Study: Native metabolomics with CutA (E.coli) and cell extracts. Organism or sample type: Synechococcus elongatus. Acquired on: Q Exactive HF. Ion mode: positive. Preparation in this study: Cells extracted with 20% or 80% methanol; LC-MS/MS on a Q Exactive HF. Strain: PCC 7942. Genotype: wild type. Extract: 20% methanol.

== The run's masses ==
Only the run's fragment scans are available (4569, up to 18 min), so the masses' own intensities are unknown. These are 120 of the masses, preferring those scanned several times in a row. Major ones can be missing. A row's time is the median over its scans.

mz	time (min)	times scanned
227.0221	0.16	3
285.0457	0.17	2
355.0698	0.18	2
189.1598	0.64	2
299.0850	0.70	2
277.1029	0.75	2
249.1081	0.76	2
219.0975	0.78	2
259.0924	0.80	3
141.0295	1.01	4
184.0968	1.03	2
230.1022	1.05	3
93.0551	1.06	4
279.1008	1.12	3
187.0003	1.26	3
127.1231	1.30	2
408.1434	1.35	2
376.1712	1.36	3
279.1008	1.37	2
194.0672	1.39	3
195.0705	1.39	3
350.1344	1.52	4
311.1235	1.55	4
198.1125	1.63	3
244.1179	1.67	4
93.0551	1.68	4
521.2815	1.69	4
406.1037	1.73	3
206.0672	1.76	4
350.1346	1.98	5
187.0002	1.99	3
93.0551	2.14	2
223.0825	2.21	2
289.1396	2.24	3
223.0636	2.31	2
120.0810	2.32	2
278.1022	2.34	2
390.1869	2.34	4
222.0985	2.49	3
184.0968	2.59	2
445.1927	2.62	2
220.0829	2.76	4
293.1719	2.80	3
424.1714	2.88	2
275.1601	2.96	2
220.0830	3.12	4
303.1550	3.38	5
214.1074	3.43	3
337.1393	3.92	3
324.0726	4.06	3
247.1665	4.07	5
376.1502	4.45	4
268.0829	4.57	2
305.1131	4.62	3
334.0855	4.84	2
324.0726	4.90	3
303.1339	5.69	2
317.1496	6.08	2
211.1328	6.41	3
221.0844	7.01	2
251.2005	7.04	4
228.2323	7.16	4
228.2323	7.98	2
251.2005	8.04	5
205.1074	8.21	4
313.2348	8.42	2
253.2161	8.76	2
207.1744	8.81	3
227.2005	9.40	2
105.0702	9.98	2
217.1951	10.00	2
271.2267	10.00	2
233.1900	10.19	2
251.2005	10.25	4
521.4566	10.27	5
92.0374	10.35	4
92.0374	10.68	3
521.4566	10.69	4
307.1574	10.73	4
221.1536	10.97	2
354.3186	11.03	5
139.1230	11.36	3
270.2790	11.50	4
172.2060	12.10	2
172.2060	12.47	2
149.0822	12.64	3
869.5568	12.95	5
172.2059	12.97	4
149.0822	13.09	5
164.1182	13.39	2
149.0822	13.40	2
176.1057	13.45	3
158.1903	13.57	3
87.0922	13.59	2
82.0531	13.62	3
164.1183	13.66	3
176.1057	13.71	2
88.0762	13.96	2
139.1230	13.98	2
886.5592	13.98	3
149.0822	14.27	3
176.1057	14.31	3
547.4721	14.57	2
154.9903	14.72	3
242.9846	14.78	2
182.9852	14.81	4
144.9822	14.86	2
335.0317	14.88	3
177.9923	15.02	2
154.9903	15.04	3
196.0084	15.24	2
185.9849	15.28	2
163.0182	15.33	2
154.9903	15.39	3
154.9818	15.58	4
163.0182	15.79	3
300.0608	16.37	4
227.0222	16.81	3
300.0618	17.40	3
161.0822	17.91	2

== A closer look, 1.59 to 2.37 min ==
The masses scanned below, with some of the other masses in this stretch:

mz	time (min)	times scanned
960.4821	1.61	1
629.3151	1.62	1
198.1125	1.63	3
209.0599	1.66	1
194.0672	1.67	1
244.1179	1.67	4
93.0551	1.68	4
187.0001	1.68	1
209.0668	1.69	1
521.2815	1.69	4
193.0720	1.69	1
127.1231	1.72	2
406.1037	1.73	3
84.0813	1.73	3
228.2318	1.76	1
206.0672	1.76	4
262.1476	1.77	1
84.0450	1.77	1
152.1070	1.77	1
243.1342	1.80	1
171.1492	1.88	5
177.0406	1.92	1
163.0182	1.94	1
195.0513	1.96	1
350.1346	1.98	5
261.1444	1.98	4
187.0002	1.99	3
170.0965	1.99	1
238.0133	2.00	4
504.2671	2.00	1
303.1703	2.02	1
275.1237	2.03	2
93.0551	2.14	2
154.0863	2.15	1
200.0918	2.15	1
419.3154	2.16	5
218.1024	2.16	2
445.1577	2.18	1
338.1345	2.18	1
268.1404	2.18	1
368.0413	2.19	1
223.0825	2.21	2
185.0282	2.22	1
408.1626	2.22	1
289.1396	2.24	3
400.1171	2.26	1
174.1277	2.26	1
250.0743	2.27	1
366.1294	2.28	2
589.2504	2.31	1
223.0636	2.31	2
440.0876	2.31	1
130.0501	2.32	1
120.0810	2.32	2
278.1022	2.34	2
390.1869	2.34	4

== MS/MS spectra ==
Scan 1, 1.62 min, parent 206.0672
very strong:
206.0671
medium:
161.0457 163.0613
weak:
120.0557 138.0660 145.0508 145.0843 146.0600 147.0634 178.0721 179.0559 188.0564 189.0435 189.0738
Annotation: C8H8N5O2+; most likely C8H7N5O2 as [M+H]+. No structure assigned. Class: Pteridines and derivatives.
Possible structures for C8H7N5O2 [M+H]+ (probability):
  0.23 6-acetyl-2-amino-3H-pteridin-4-one, CC(=O)c1cnc2nc(N)[nH]c(=O)c2n1
  0.11 7-acetyl-2-amino-3H-pteridin-4-one, CC(=O)c1cnc2c(=O)[nH]c(N)nc2n1
  0.11 fpreQ1, NC1=NC(=O)C2=C(CNC=O)C=NC2=N1
  0.55 other
Assigned peaks:
  206.0671 precursor
  188.0564 C8H6N5O+ (loss of H2O)
  179.0559 C7H7N4O2+ (loss of HCN)
  178.0721 C7H8N5O+ (loss of CO)
  163.0613 C7H7N4O+ (loss of HNCO)
  161.0457 C7H5N4O+ (loss of CH3NO)
  145.0508 C7H5N4+ (loss of CH3NO2)
  138.0660 C6H8N3O+ (loss of C2N2O)
  120.0557 C6H6N3+ (loss of C2H2N2O2)

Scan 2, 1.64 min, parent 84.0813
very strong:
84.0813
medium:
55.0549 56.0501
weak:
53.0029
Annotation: Ion formula probably C5H10N+.
Possible structures for C5H9N [M+H]+ (probability):
  0.10 2-methyl-1-azabicyclo[1.1.1]pentane, CC1C2CN1C2
  0.07 1,2,3,6-Tetrahydropyridine, C1=CCNCC1
  0.05 2-Methylbutyronitrile, CCC(C)C#N
  0.78 other
Assigned peaks:
  84.0813 precursor
  56.0501 C3H6N+ (loss of C2H4)
  55.0549 C4H7+ (loss of CH3N)

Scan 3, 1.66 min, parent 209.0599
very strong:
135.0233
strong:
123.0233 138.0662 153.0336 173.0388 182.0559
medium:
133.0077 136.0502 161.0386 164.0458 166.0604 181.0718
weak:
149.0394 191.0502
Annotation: Mass differences fit 2 H2O to 173.0388. Ranked ion formulas (unconfirmed): C14H9O2+, score 0.93.

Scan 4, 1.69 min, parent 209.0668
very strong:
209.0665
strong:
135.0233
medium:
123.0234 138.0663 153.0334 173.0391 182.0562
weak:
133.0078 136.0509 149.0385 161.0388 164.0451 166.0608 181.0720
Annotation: C8H9N4O3+; most likely C8H8N4O3 as [M+H]+. No structure assigned.

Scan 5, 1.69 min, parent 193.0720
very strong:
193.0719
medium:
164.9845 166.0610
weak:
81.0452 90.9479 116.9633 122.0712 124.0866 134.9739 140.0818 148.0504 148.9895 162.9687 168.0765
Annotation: Ion formula probably C8H9N4O2+. The call may need more than this one scan.

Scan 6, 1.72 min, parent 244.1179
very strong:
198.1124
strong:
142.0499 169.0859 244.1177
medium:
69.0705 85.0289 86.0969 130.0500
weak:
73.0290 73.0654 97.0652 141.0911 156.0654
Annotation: Composition C11H18NO5+; not identified further.
Assigned peaks:
  244.1177 precursor
  198.1124 C10H16NO3+ (loss of CH2O2)
  169.0859 C9H13O3+ (loss of C2H5NO2)
  156.0654 C7H10NO3+ (loss of C4H8O2)
  142.0499 C6H8NO3+ (loss of C5H10O2)
  130.0500 C5H8NO3+ (loss of C6H10O2)
  97.0652 C6H9O+ (loss of C5H9NO4)
  86.0969 C5H12N+ (loss of C6H6O5)
  85.0289 C4H5O2+ (loss of C7H13NO3)
  73.0654 C4H9O+ (loss of C7H9NO4)
  73.0290 C3H5O2+ (loss of C8H13NO3)
  69.0705 C5H9+ (loss of C6H9NO5)

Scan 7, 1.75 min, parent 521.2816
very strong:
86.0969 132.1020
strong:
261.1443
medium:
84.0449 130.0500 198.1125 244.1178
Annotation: Composition C22H41N4O10+; not identified further. Class: Carboxylic acids and derivatives.
Assigned peaks:
  261.1443 C11H21N2O5+
  244.1178 C11H18NO5+
  198.1125 C10H16NO3+
  132.1020 C6H14NO2+
  130.0500 C5H8NO3+
  86.0969 C5H12N+
  84.0449 C4H6NO+

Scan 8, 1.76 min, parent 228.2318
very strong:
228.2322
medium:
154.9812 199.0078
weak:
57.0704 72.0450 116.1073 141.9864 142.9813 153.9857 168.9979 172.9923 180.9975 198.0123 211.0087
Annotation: Fragments with one fitting formula: 116.1073 C6H14NO+, 57.0704 C4H9+.

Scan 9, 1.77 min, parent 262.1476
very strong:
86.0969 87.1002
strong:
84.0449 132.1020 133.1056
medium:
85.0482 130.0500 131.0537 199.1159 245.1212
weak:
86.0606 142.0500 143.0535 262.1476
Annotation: C11H21N2O5+; most likely C11H20N2O5 as [M+H]+. No structure assigned. What was isolated is the M+1 isotope of that ion.

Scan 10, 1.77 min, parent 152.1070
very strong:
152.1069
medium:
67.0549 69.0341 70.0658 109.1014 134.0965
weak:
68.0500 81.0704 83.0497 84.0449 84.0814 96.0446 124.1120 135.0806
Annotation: Composition C9H14NO+; not identified further.
Assigned peaks:
  152.1069 precursor
  135.0806 C9H11O+ (loss of NH3)
  134.0965 C9H12N+ (loss of H2O)
  124.1120 C8H14N+ (loss of CO)
  109.1014 C8H13+ (loss of HNCO)
  96.0446 C5H6NO+ (loss of C4H8)
  84.0814 C5H10N+ (loss of C4H4O)
  84.0449 C4H6NO+ (loss of C5H8)
  83.0497 C5H7O+ (loss of C4H7N)
  81.0704 C6H9+ (loss of C3H5NO)
  70.0658 C4H8N+ (loss of C5H6O)
  69.0341 C4H5O+ (loss of C5H9N)
  68.0500 C4H6N+ (loss of C5H8O)
  67.0549 C5H7+ (loss of C4H7NO)

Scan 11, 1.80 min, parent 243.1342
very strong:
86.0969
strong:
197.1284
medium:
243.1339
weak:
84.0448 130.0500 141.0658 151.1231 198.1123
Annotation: C11H19N2O4+; most likely C11H18N2O4 as [M+H]+. No structure assigned.
Assigned peaks:
  243.1339 precursor
  198.1123 C10H16NO3+ (loss of CH3NO)
  197.1284 C10H17N2O2+ (loss of CH2O2)
  151.1231 C9H15N2+ (loss of C2H4O4)
  130.0500 C5H8NO3+ (loss of C6H11NO)
  86.0969 C5H12N+ (loss of C6H7NO4)
  84.0448 C4H6NO+ (loss of C7H13NO3)

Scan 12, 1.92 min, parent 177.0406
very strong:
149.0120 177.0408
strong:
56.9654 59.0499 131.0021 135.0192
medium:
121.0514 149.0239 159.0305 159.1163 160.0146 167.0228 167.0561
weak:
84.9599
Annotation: Ion formula probably C7H5N4O2+. This ion alone may not settle the call. Some main peaks are unassigned, so the spectrum may be mixed.

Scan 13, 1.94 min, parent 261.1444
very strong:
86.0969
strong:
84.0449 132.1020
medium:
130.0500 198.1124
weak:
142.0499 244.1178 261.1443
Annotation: [M+H]+ of C11H20N2O5; a weak lead is 2-[[(4S)-4-amino-4-carboxybutanoyl]amino]hexanoic acid, CCCCC(NC(=O)CCC(N)C(=O)O)C(=O)O or something close to it.
Assigned peaks:
  261.1443 precursor
  244.1178 C11H18NO5+ (loss of NH3)
  198.1124 C10H16NO3+ (loss of CH5NO2)
  132.1020 C6H14NO2+ (loss of C5H7NO3)
  130.0500 C5H8NO3+ (loss of C6H13NO2)
  86.0969 C5H12N+ (loss of C6H9NO5)
  84.0449 C4H6NO+ (loss of C7H15NO4)

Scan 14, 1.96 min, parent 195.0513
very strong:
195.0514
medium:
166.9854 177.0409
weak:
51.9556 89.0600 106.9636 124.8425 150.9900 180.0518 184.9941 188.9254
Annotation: Ion formula probably C7H7N4O3+. This ion alone may not settle the call.

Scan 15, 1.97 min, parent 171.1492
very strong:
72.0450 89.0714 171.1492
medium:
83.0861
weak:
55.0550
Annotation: C9H19N2O+; most likely C9H18N2O as [M+H]+. No structure assigned.
Possible structures for C9H18N2O [M+H]+ (probability):
  0.28 3-Cyclohexyl-1,1-dimethylurea, CN(C)C(=O)NC1CCCCC1
  0.72 other
Assigned peaks:
  171.1492 precursor
  89.0714 C3H9N2O+ (loss of C6H10)
  83.0861 C6H11+ (loss of C3H8N2O)
  72.0450 C3H6NO+ (loss of C6H13N)
  55.0550 C4H7+ (loss of C5H12N2O)

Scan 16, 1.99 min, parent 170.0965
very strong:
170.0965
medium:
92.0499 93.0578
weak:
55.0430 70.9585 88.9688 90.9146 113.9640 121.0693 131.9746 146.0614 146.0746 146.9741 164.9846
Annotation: Composition C12H12N+; not identified further.
Assigned peaks:
  170.0965 precursor
  93.0578 C6H7N+•
  92.0499 C6H6N+ (loss of C6H6)

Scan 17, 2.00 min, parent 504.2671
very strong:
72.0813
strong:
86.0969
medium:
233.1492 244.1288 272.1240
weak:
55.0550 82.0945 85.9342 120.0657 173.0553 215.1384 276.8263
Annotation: C21H38N5O9+; most likely C21H37N5O9 as [M+H]+. No structure assigned.
Assigned peaks:
  272.1240 C11H18N3O5+
  244.1288 C10H18N3O4+
  233.1492 C10H21N2O4+
  173.0553 C6H9N2O4+
  86.0969 C5H12N+
  72.0813 C4H10N+

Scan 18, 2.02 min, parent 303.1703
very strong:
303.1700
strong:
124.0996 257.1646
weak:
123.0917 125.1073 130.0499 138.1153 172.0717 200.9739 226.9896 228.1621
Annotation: Composition C17H23N2O3+; not identified further.
Assigned peaks:
  303.1700 precursor
  257.1646 C16H21N2O+ (loss of CH2O2)
  125.1073 C7H13N2+ (loss of C10H10O3)
  123.0917 C7H11N2+ (loss of C10H12O3)

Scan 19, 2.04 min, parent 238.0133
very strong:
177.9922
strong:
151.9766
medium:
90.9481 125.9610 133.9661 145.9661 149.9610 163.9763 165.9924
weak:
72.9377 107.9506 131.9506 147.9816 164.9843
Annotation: Reads as inorganic or metal-containing ion.

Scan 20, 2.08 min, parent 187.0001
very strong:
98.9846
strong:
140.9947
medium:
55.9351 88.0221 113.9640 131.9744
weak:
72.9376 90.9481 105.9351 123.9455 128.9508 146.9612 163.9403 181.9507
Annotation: Likely 3-phosphoglyceric acid, O=C(O)C(O)COP(=O)(O)O (C3H7O7P, [M+H]+).
Possible structures for C3H7O7P [M+H]+ (probability):
  0.74 3-phosphoglyceric acid, O=C(O)C(O)COP(=O)(O)O
  0.07 2-phosphoglyceric acid, O=C(O)C(CO)OP(=O)(O)O
  0.19 other
Assigned peaks:
  140.9947 C2H6O5P+ (loss of CH2O2)
  98.9846 H4O4P+ (loss of C3H4O3)

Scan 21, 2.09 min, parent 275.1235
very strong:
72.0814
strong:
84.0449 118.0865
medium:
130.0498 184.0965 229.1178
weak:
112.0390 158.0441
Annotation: C11H19N2O6+; most likely C11H18N2O6 as [M+H]+. No structure assigned. Class: Carboxylic acids and derivatives.
Possible structures for C11H18N2O6 [M+H]+ (probability):
  0.19 CC(C)C(NC(=O)CCC(NC=O)C(=O)O)C(=O)O (in silico)
  0.81 other
Assigned peaks:
  229.1178 C10H17N2O4+ (loss of CH2O2)
  184.0965 C9H14NO3+ (loss of C2H5NO3)
  158.0441 C6H8NO4+ (loss of C5H11NO2)
  130.0498 C5H8NO3+ (loss of C6H11NO3)
  118.0865 C5H12NO2+ (loss of C6H7NO4)
  112.0390 C5H6NO2+ (loss of C6H13NO4)
  84.0449 C4H6NO+ (loss of C7H13NO5)
  72.0814 C4H10N+

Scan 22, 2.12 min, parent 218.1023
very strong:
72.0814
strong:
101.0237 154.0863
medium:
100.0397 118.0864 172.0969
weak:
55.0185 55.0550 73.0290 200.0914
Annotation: [M+H]+ of C9H15NO5; a weak lead is 2-(3-carboxypropanoylamino)-3-methylbutanoic acid, CC(C)C(NC(=O)CCC(=O)O)C(=O)O or something close to it.
Possible structures for C9H15NO5 [M+H]+ (probability):
  0.42 2-(3-carboxypropanoylamino)-3-methylbutanoic acid, CC(C)C(NC(=O)CCC(=O)O)C(=O)O
  0.58 other
Assigned peaks:
  200.0914 C9H14NO4+ (loss of H2O)
  172.0969 C8H14NO3+ (loss of CH2O2)
  154.0863 C8H12NO2+ (loss of CH2O2 + H2O)
  118.0864 C5H12NO2+ (loss of C4H4O3)
  101.0237 C4H5O3+ (loss of C5H11NO2)
  100.0397 C4H6NO2+ (loss of C5H10O3)
  73.0290 C3H5O2+ (loss of C6H11NO3)
  72.0814 C4H10N+ (loss of C5H6O5)
  55.0550 C4H7+ (loss of C5H9NO5)
  55.0185 C3H3O+ (loss of C6H13NO4)

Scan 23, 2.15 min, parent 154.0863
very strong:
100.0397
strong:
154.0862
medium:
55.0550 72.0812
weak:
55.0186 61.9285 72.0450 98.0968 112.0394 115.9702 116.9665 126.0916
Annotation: Composition C8H12NO2+; not identified further.
Possible structures for C8H13NO3 [M+H-H2O]+ (probability):
  0.13 4-(but-1-enylamino)-4-oxobutanoic acid, CCC=CNC(=O)CCC(=O)O
  0.03 1-(1-hydroxy-2-methylpropan-2-yl)pyrrolidine-2,5-dione, CC(C)(CO)N1C(=O)CCC1=O
  0.84 other
Assigned peaks:
  154.0862 precursor
  126.0916 C7H12NO+ (loss of CO)
  100.0397 C4H6NO2+ (loss of C4H6)
  98.0968 C6H12N+ (loss of C2O2)
  72.0812 C4H10N+ (loss of C4H2O2)
  72.0450 C3H6NO+ (loss of C5H6O)
  55.0550 C4H7+ (loss of C4H5NO2)
  55.0186 C3H3O+ (loss of C5H9NO)

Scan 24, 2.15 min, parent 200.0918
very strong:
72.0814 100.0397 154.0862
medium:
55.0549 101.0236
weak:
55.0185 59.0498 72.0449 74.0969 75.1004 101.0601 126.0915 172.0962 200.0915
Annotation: Comes out with scan 22, and the two masses fit one molecule, C9H15NO5, as [M+H]+ there and [M+H-H2O]+ here. That would make the ion C9H14NO4+.
Assigned peaks:
  200.0915 precursor
  172.0962 C8H14NO3+ (loss of CO)
  154.0862 C8H12NO2+ (loss of CH2O2)
  126.0915 C7H12NO+ (loss of C2H2O3)
  101.0601 C5H9O2+ (loss of C4H5NO2)
  101.0236 C4H5O3+ (loss of C5H9NO)
  100.0397 C4H6NO2+ (loss of C5H8O2)
  72.0814 C4H10N+ (loss of C5H4O4)
  72.0449 C3H6NO+ (loss of C6H8O3)
  59.0498 C3H7O+ (loss of C6H7NO3)
  55.0549 C4H7+ (loss of C5H7NO4)
  55.0185 C3H3O+ (loss of C6H11NO3)

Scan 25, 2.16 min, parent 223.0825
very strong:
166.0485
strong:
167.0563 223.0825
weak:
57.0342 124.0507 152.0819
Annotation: Composition C9H11N4O3+; not identified further.
Assigned peaks:
  223.0825 precursor
  167.0563 C6H7N4O2+ (loss of C3H4O)
  166.0485 C6H6N4O2+•
  124.0507 C5H6N3O+ (loss of C4H5NO2)
  57.0342 C3H5O+ (loss of C6H6N4O2)

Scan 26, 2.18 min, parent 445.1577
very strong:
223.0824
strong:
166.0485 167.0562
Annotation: Ion formula probably C18H21N8O6+.
Assigned peaks:
  223.0824 C9H11N4O3+
  166.0485 C6H6N4O2+•

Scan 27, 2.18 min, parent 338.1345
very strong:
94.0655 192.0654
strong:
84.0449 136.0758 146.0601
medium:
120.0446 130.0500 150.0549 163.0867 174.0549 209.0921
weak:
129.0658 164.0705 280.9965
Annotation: C15H20N3O6+; most likely C15H19N3O6 as [M+H]+. No structure assigned.
Possible structures for C15H19N3O6 [M+H]+ (probability):
  0.20 Nc1ccccc1C(=O)CC(NC(=O)CCC(N)C(=O)O)C(=O)O (in silico)
  0.80 other
Assigned peaks:
  209.0921 C10H13N2O3+ (loss of C5H7NO3)
  192.0654 C10H10NO3+ (loss of C5H10N2O3)
  174.0549 C10H8NO2+ (loss of C5H12N2O4)
  164.0705 C9H10NO2+ (loss of C6H10N2O4)
  163.0867 C9H11N2O+ (loss of C6H9NO5)
  150.0549 C8H8NO2+ (loss of C7H12N2O4)
  146.0601 C9H8NO+ (loss of C6H12N2O5)
  136.0758 C8H10NO+
  130.0500 C5H8NO3+
  129.0658 C5H9N2O2+
  120.0446 C7H6NO+
  94.0655 C6H8N+
  84.0449 C4H6NO+

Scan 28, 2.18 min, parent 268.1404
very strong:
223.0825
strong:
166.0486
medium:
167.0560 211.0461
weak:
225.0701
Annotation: Mass differences fit C2H7N to 223.0825.

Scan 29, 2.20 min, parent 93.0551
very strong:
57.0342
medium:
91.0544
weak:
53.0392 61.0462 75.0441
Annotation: Mass differences fit 2 H2O to 57.0342. Fragments with one fitting formula: 75.0441 C3H7O2+.

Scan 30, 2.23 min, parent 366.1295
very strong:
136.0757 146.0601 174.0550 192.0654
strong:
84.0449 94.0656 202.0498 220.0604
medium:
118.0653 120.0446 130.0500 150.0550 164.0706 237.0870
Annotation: C16H20N3O7+; most likely C16H19N3O7 as [M+H]+. No structure assigned. Class: Carboxylic acids and derivatives.
Possible structures for C16H19N3O7 [M+H]+ (probability):
  0.15 NC(CCC(=O)NC(CC(=O)c1ccccc1NC=O)C(=O)O)C(=O)O (in silico)
  0.85 other
Assigned peaks:
  237.0870 C11H13N2O4+ (loss of C5H7NO3)
  220.0604 C11H10NO4+ (loss of C5H10N2O3)
  202.0498 C11H8NO3+ (loss of C5H12N2O4)
  192.0654 C10H10NO3+ (loss of C6H10N2O4)
  174.0550 C10H8NO2+ (loss of C6H12N2O5)
  164.0706 C9H10NO2+
  150.0550 C8H8NO2+
  146.0601 C9H8NO+
  136.0757 C8H10NO+
  130.0500 C5H8NO3+
  120.0446 C7H6NO+
  118.0653 C8H8N+
  94.0656 C6H8N+
  84.0449 C4H6NO+

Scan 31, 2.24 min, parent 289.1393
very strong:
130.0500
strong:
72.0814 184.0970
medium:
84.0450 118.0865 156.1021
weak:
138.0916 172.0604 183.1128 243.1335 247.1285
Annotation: C12H21N2O6+; most likely C12H20N2O6 as [M+H]+. No structure assigned.
Possible structures for C12H20N2O6 [M+H]+ (probability):
  0.22 CC(=O)NC(CCC(=O)NC(C(=O)O)C(C)C)C(=O)O (in silico)
  0.78 other
Assigned peaks:
  243.1335 C11H19N2O4+ (loss of CH2O2)
  184.0970 C9H14NO3+ (loss of C3H7NO3)
  172.0604 C7H10NO4+ (loss of C5H11NO2)
  156.1021 C8H14NO2+ (loss of C4H7NO4)
  138.0916 C8H12NO+ (loss of C4H9NO5)
  130.0500 C5H8NO3+ (loss of C7H13NO3)
  118.0865 C5H12NO2+ (loss of C7H9NO4)
  84.0450 C4H6NO+
  72.0814 C4H10N+

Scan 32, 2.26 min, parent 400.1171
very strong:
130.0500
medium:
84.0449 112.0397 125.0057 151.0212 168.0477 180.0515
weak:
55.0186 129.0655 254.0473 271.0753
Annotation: C16H22N3O7S+; most likely C16H21N3O7S as [M+H]+. No structure assigned. Class: Carboxylic acids and derivatives.
Possible structures for C16H21N3O7S [M+H]+ (probability):
  0.12 NC(CCC(=O)NC(CSc1ccc(O)cc1)C(=O)NCC(=O)O)C(=O)O (in silico)
  0.07 NC(CCC(=O)NC(CSc1ccccc1O)C(=O)NCC(=O)O)C(=O)O (in silico)
  0.03 NC(CCC(=O)NC(CSc1cccc(O)c1)C(=O)NCC(=O)O)C(=O)O (in silico)
  0.78 other
Assigned peaks:
  180.0515 C5H10NO6+
  168.0477 C8H10NOS+
  151.0212 C8H7OS+
  130.0500 C5H8NO3+
  129.0655 C5H9N2O2+
  125.0057 C6H5OS+
  112.0397 C5H6NO2+
  84.0449 C4H6NO+

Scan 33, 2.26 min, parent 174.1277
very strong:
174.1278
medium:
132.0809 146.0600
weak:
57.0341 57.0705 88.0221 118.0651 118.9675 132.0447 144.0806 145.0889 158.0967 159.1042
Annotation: Likely 2,2,4-Trimethyl-1,2-dihydroquinoline, CC1=CC(C)(C)Nc2ccccc21 (C12H15N, [M+H]+).
Possible structures for C12H15N [M+H]+ (probability):
  0.75 2,2,4-Trimethyl-1,2-dihydroquinoline, CC1=CC(C)(C)Nc2ccccc21
  0.25 other
Assigned peaks:
  174.1278 precursor
  159.1042 C11H13N+•
  158.0967 C11H12N+ (loss of CH4)
  145.0889 C10H11N+•
  144.0806 C10H10N+ (loss of C2H6)
  132.0809 C9H10N+ (loss of C3H6)
  118.0651 C8H8N+ (loss of C4H8)
  57.0705 C4H9+ (loss of C8H7N)

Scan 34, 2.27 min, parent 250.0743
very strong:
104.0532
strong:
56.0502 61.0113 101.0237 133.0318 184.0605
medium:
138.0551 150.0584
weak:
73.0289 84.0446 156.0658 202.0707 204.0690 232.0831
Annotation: C9H16NO5S+; most likely C9H15NO5S as [M+H]+. No structure assigned.
Possible structures for C9H15NO5S [M+H]+ (probability):
  0.59 N-succinyl methionine, CSCCC(NC(=O)CCC(=O)O)C(=O)O
  0.41 other
Assigned peaks:
  204.0690 C8H14NO3S+ (loss of CH2O2)
  202.0707 C8H12NO5+ (loss of CH4S)
  184.0605 C8H10NO4+
  156.0658 C7H10NO3+ (loss of C2H6O2S)
  150.0584 C5H12NO2S+ (loss of C4H4O3)
  138.0551 C7H8NO2+
  133.0318 C5H9O2S+ (loss of C4H7NO3)
  104.0532 C4H10NS+ (loss of C5H6O5)
  101.0237 C4H5O3+ (loss of C5H11NO2S)
  84.0446 C4H6NO+ (loss of C5H10O4S)
  73.0289 C3H5O2+ (loss of C6H11NO3S)
  61.0113 C2H5S+ (loss of C7H11NO5)
  56.0502 C3H6N+ (loss of C6H10O5S)

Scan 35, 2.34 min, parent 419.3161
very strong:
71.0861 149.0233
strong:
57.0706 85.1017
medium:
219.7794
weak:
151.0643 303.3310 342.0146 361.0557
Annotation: Fragments with one fitting formula: 149.0233 C8H5O3+, 85.1017 C6H13+.

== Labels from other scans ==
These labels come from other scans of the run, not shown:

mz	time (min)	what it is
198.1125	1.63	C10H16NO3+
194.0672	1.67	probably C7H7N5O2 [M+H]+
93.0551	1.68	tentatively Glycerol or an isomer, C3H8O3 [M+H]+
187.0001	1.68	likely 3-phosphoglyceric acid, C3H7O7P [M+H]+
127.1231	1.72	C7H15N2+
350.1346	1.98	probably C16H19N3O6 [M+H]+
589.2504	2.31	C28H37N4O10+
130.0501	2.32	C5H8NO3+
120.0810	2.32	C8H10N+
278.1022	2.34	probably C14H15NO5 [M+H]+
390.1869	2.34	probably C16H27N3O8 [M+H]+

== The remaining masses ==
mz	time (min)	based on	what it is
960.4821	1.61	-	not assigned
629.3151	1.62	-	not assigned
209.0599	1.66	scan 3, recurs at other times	not assigned (perhaps background, or a peak's tail)
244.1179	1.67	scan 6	C11H18NO5+
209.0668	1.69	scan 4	probably C8H8N4O3 [M+H]+
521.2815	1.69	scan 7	C22H41N4O10+
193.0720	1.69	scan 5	tentatively C8H9N4O2+
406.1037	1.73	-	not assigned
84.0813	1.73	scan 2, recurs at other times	tentatively C5H10N+ (perhaps background, or a peak's tail)
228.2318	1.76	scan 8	not assigned
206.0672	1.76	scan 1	probably C8H7N5O2 [M+H]+
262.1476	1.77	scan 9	perhaps an isotope peak of C11H21N2O5+
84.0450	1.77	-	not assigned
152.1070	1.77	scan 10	C9H14NO+
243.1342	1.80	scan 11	probably C11H18N2O4 [M+H]+
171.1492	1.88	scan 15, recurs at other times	probably C9H18N2O [M+H]+ (perhaps background, or a peak's tail)
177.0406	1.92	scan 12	tentatively C7H5N4O2+ (the spectrum may be mixed)
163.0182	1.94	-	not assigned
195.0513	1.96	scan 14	tentatively C7H7N4O3+
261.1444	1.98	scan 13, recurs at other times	tentatively 2-[[(4S)-4-amino-4-carboxybutanoyl]amino]hexanoic acid or an isomer, C11H20N2O5 [M+H]+ (perhaps background, or a peak's tail)
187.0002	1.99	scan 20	likely 3-phosphoglyceric acid, C3H7O7P [M+H]+
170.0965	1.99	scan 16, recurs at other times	C12H12N+ (perhaps background, or a peak's tail)
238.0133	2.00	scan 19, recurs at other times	probably an inorganic or metal-containing ion (perhaps background, or a peak's tail)
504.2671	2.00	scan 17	probably C21H37N5O9 [M+H]+
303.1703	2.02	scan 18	C17H23N2O3+
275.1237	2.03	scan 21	probably C11H18N2O6 [M+H]+
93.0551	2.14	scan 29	not assigned
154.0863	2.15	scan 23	C8H12NO2+
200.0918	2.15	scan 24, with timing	probably [M+H-H2O]+ of the molecule that gives 218.1024 (C9H15NO5)
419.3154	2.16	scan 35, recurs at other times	not assigned (perhaps background, or a peak's tail)
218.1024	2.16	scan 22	tentatively 2-(3-carboxypropanoylamino)-3-methylbutanoic acid or an isomer, C9H15NO5 [M+H]+
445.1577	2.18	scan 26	tentatively C18H21N8O6+
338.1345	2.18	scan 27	probably C15H19N3O6 [M+H]+
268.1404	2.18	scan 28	not assigned
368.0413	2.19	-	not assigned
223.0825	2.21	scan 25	C9H11N4O3+
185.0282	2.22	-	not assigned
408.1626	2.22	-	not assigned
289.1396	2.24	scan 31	probably C12H20N2O6 [M+H]+
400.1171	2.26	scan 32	probably C16H21N3O7S [M+H]+
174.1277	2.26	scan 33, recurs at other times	likely 2,2,4-Trimethyl-1,2-dihydroquinoline, C12H15N [M+H]+, usually a lab contaminant (perhaps background, or a peak's tail)
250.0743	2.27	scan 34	probably C9H15NO5S [M+H]+
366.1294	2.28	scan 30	probably C16H19N3O7 [M+H]+
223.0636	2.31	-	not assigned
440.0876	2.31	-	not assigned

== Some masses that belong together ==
- At 2.16 min, 2 masses probably come from one molecule, tentatively 2-(3-carboxypropanoylamino)-3-methylbutanoic acid or an isomer (C9H15NO5): 218.1024 [M+H]+ and 200.0918 [M+H-H2O]+.